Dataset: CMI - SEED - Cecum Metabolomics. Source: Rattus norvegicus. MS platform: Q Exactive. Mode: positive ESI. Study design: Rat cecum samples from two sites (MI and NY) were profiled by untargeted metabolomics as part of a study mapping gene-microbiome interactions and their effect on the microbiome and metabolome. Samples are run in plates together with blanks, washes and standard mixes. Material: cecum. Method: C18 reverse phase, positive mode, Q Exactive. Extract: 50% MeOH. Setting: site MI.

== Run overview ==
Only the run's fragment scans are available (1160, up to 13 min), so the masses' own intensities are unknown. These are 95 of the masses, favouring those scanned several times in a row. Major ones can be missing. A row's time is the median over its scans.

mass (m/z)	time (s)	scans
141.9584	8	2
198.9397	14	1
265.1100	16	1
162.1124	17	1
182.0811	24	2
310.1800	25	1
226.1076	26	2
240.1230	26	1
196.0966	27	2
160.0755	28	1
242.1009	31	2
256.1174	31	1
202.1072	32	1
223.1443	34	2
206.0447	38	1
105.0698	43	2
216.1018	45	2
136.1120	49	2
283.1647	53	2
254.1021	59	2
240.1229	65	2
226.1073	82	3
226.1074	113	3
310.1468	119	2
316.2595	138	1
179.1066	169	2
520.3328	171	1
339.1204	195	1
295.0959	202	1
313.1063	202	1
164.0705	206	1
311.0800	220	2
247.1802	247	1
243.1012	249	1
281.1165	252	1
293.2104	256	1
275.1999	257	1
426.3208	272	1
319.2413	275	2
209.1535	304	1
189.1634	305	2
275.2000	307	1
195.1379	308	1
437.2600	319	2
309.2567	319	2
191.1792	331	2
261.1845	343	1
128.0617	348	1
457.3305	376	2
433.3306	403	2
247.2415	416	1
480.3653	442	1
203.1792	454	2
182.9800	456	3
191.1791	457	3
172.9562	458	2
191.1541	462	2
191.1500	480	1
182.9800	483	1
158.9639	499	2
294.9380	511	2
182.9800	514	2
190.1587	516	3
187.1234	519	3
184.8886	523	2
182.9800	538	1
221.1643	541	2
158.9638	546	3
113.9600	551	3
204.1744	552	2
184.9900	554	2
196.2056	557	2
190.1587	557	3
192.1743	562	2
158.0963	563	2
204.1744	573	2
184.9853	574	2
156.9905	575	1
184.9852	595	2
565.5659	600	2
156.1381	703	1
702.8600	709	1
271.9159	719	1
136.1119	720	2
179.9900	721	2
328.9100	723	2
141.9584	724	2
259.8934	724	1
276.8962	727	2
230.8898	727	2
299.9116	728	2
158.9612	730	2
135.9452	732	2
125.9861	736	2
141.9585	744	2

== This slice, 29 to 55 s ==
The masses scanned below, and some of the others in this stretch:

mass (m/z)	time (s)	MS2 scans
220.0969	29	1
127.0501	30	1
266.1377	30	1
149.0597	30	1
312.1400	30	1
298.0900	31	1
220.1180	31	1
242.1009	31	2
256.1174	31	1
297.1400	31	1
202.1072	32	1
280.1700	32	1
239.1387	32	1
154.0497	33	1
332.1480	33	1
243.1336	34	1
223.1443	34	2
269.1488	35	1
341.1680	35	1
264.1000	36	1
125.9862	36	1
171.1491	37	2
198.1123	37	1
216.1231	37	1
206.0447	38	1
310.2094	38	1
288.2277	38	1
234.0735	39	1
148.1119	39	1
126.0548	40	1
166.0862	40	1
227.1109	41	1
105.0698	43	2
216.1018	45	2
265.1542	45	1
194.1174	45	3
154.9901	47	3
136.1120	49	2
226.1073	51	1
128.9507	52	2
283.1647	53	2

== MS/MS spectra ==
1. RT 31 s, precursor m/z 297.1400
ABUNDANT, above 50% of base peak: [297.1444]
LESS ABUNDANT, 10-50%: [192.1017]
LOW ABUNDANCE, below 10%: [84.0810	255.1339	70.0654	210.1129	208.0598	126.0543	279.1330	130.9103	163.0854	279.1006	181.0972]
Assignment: Fragments with one fitting formula: 84.0810 C5H10N+, 70.0654 C4H8N+. Formula: undetermined. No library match.

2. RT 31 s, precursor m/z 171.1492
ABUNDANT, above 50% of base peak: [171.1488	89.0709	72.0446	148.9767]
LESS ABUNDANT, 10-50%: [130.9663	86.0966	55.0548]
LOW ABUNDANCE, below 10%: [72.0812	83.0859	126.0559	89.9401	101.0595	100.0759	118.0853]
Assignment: Tentatively 3-Cyclohexyl-1,1-dimethylurea, CN(C)C(=O)NC1CCCCC1 (C9H18N2O, [M+H]+). Estimated probability 0.58.
Candidates for C9H18N2O [M+H]+, with the chance of each:
  0.58 3-Cyclohexyl-1,1-dimethylurea, CN(C)C(=O)NC1CCCCC1
  0.42 not listed
Annotated peaks:
  171.1488 = precursor
  100.0759 = C5H10NO+
  89.0709 = C3H9N2O+
  86.0966 = C5H12N+
  83.0859 = C6H11+
  72.0812 = C4H10N+
  72.0446 = C3H6NO+
  55.0548 = C4H7+

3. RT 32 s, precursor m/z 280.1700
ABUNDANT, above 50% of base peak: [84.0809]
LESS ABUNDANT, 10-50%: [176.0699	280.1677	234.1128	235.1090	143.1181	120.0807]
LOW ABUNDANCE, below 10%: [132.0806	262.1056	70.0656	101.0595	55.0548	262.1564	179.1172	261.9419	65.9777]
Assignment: Fragments with one fitting formula: 143.1181 C7H15N2O+, 132.0806 C9H10N+, 120.0807 C8H10N+, 84.0809 C5H10N+. Formula: undetermined. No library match.

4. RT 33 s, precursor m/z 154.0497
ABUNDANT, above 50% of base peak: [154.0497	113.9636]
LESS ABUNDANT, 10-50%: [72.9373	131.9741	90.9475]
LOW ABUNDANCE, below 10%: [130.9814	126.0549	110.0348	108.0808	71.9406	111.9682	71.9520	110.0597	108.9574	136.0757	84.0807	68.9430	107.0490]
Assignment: Likely inorganic or metal-containing ion. Estimated probability 0.80.

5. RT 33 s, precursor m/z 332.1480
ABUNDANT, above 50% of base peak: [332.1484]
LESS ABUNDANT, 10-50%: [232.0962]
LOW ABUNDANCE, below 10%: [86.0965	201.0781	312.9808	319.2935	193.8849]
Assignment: Best ion formula, uncertain: C18H22NO5+. A better scan would help confirm this. Estimated probability 0.78.
Annotated peaks:
  332.1484 = precursor
  232.0962 = C13H14NO3+
  201.0781 = C12H11NO2+•
  86.0965 = C5H12N+

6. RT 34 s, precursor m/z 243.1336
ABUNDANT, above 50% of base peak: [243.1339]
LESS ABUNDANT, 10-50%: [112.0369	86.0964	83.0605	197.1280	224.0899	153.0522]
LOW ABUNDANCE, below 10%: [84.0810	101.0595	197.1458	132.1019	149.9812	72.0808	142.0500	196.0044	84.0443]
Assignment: The ion is C11H19N2O4+. Estimated probability 0.99. Likely class: Carboxylic acids and derivatives.
Annotated peaks:
  243.1339 = precursor
  197.1280 = C10H17N2O2+
  142.0500 = C6H8NO3+
  132.1019 = C6H14NO2+
  101.0595 = C5H9O2+
  86.0964 = C5H12N+
  84.0810 = C5H10N+
  84.0443 = C4H6NO+
  83.0605 = C4H7N2+
  72.0808 = C4H10N+

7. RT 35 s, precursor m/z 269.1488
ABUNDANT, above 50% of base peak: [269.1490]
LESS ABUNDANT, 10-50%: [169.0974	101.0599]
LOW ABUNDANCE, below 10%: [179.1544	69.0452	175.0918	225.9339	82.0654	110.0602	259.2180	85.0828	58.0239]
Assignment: Best ion formula, uncertain: C13H21N2O4+. A better scan would help confirm this. Estimated probability 0.59.
Annotated peaks:
  269.1490 = precursor
  179.1544 = C11H19N2+
  169.0974 = C8H13N2O2+
  110.0602 = C6H8NO+
  101.0599 = C5H9O2+
  82.0654 = C5H8N+
  69.0452 = C3H5N2+

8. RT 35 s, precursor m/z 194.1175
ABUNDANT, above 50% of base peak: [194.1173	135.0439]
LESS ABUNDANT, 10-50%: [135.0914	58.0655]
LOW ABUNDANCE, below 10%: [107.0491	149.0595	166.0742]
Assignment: Tentatively (4-carboxyphenyl)methyl-trimethylazanium, C[N+](C)(C)Cc1ccc(C(=O)O)cc1 (C11H16NO2, [M]+). Estimated probability 0.56.
Candidates for C11H16NO2 [M]+, with the chance of each:
  0.56 (4-carboxyphenyl)methyl-trimethylazanium, C[N+](C)(C)Cc1ccc(C(=O)O)cc1
  0.06 (3-carboxyphenyl)methyl-trimethylazanium, C[N+](C)(C)Cc1cccc(C(=O)O)c1
  0.38 not listed
Annotated peaks:
  194.1173 = precursor
  135.0439 = C8H7O2+
  107.0491 = C7H7O+
  58.0655 = C3H8N+

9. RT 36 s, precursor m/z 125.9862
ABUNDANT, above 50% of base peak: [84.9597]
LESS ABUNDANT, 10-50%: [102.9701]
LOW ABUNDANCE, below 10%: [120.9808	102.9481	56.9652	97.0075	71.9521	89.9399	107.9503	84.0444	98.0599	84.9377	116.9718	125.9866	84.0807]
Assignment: Probably not a sample metabolite as such: calcium adduct ion, CaC3H4NO2+. Estimated probability 0.65.

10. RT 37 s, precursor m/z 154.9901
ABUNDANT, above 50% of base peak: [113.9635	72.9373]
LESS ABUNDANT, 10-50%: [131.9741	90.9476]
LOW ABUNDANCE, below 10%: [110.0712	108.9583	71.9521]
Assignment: Likely inorganic or metal-containing ion. Estimated probability 0.80.

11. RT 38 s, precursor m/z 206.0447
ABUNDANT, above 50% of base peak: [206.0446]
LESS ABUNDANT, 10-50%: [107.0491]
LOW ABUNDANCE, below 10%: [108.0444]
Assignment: Best ion formula, uncertain: C10H8NO4+. Estimated probability 0.78.
Annotated peaks:
  206.0446 = precursor
  108.0444 = C6H6NO+
  107.0491 = C7H7O+

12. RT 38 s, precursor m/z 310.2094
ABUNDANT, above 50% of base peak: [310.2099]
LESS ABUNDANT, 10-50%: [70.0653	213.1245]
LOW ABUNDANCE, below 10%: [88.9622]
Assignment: Best ion formula, uncertain: C14H29N3NaO3+. Another ion of the same compound would help confirm this. Estimated probability 0.88.
Annotated peaks:
  310.2099 = precursor
  70.0653 = C4H8N+

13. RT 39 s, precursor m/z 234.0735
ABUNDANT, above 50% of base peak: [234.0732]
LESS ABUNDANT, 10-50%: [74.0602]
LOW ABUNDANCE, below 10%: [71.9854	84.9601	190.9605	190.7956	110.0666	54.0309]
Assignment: The ion is C10H13NNaO4+. Another ion of the same compound would help confirm this.

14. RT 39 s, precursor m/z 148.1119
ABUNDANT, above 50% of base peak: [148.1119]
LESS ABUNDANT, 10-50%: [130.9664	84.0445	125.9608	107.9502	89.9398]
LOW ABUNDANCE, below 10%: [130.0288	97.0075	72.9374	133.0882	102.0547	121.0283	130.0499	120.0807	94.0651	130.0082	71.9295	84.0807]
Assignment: Best ion formula, uncertain: C10H14N+. Another ion of the same compound would help confirm this.

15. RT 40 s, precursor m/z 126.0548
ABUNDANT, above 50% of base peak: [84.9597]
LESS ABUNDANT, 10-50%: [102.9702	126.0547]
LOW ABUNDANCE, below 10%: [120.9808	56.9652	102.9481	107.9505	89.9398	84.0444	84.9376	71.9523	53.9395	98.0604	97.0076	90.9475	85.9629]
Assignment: The ion is C6H8NO2+. A better scan would help confirm this. Some main peaks are unassigned, so the spectrum may be mixed.

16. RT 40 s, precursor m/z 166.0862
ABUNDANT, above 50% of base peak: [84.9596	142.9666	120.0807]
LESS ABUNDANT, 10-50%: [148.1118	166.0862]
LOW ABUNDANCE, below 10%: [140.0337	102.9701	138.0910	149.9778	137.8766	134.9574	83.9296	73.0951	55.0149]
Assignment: The ion is C9H12NO2+. Some main peaks are unassigned, so the spectrum may be mixed.

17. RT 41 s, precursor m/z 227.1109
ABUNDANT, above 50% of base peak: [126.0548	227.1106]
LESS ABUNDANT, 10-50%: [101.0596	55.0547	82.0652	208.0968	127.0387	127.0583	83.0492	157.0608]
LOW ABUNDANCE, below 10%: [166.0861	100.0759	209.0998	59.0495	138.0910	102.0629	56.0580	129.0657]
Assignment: C11H16NO4+; most likely C11H15NO4 as [M+H]+. No structure assigned. What was isolated is the M+1 isotope of that ion. Estimated probability 0.89.

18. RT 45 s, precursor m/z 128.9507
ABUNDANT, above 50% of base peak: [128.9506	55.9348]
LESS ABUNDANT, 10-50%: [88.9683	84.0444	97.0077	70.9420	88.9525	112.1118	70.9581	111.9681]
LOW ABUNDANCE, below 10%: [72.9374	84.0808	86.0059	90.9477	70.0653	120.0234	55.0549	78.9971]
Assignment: Likely inorganic or metal-containing ion. Estimated probability 0.80.

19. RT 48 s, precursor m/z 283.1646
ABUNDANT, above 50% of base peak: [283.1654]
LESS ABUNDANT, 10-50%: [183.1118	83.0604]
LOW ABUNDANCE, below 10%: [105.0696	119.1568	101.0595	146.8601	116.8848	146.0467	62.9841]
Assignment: Best ion formula, uncertain: C14H23N2O4+. Another ion of the same compound would help confirm this. Estimated probability 0.84.
Annotated peaks:
  283.1654 = precursor
  183.1118 = C9H15N2O2+
  146.0467 = C8H6N2O+•
  105.0696 = C8H9+
  101.0595 = C5H9O2+
  83.0604 = C4H7N2+

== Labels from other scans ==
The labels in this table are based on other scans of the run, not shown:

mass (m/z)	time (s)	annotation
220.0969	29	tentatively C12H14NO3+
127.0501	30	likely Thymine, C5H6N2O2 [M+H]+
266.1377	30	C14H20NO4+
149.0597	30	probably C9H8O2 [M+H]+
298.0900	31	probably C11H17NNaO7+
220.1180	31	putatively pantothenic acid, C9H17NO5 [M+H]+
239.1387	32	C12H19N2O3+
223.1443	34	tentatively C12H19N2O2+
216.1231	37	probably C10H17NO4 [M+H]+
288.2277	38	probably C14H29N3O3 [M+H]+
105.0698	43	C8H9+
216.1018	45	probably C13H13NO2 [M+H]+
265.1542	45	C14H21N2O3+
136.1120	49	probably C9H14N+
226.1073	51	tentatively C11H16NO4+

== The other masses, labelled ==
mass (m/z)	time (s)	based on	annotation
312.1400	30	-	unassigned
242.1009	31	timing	probably [M+Na]+ of the molecule that gives 220.1180 (putatively pantothenic acid)
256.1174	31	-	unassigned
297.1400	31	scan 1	unassigned
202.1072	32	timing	probably [M+H-H2O]+ of the molecule that gives 220.1180 (putatively pantothenic acid)
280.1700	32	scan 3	unassigned
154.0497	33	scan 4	probably an inorganic or metal-containing ion
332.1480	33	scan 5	tentatively C18H22NO5+
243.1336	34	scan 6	C11H19N2O4+
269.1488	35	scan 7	tentatively C13H21N2O4+
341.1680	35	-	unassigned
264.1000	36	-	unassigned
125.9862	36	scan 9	probably a calcium adduct ion
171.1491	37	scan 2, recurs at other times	tentatively 3-Cyclohexyl-1,1-dimethylurea, C9H18N2O [M+H]+ (perhaps background, or a peak's tail)
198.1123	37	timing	probably [M+H-H2O]+ of the molecule that gives 216.1231 (C10H17NO4)
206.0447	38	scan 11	tentatively C10H8NO4+
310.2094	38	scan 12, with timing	probably [M+Na]+ of the molecule that gives 288.2277 (C14H29N3O3)
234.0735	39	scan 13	probably C10H13NNaO4+
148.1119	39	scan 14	tentatively C10H14N+
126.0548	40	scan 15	probably C6H8NO2+ (the spectrum may be mixed)
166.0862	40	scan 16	probably C9H12NO2+ (the spectrum may be mixed)
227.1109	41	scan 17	perhaps an isotope peak of C11H16NO4+
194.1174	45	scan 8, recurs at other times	tentatively (4-carboxyphenyl)methyl-trimethylazanium, C11H16NO2 [M]+, usually a lab contaminant (perhaps background, or a peak's tail)
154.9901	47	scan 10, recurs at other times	probably an inorganic or metal-containing ion (perhaps background, or a peak's tail)
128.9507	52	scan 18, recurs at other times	probably an inorganic or metal-containing ion (perhaps background, or a peak's tail)
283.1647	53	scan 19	tentatively C14H23N2O4+

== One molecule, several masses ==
- At 31 s, 3 masses probably come from one molecule, putatively pantothenic acid (C9H17NO5): 220.1180 [M+H]+, 242.1009 [M+Na]+ and 202.1072 [M+H-H2O]+.
- At 37 s, 2 masses probably come from one molecule, C10H17NO4: 216.1231 [M+H]+ and 198.1123 [M+H-H2O]+.
- At 38 s, 2 masses probably come from one molecule, C14H29N3O3: 288.2277 [M+H]+ and 310.2094 [M+Na]+.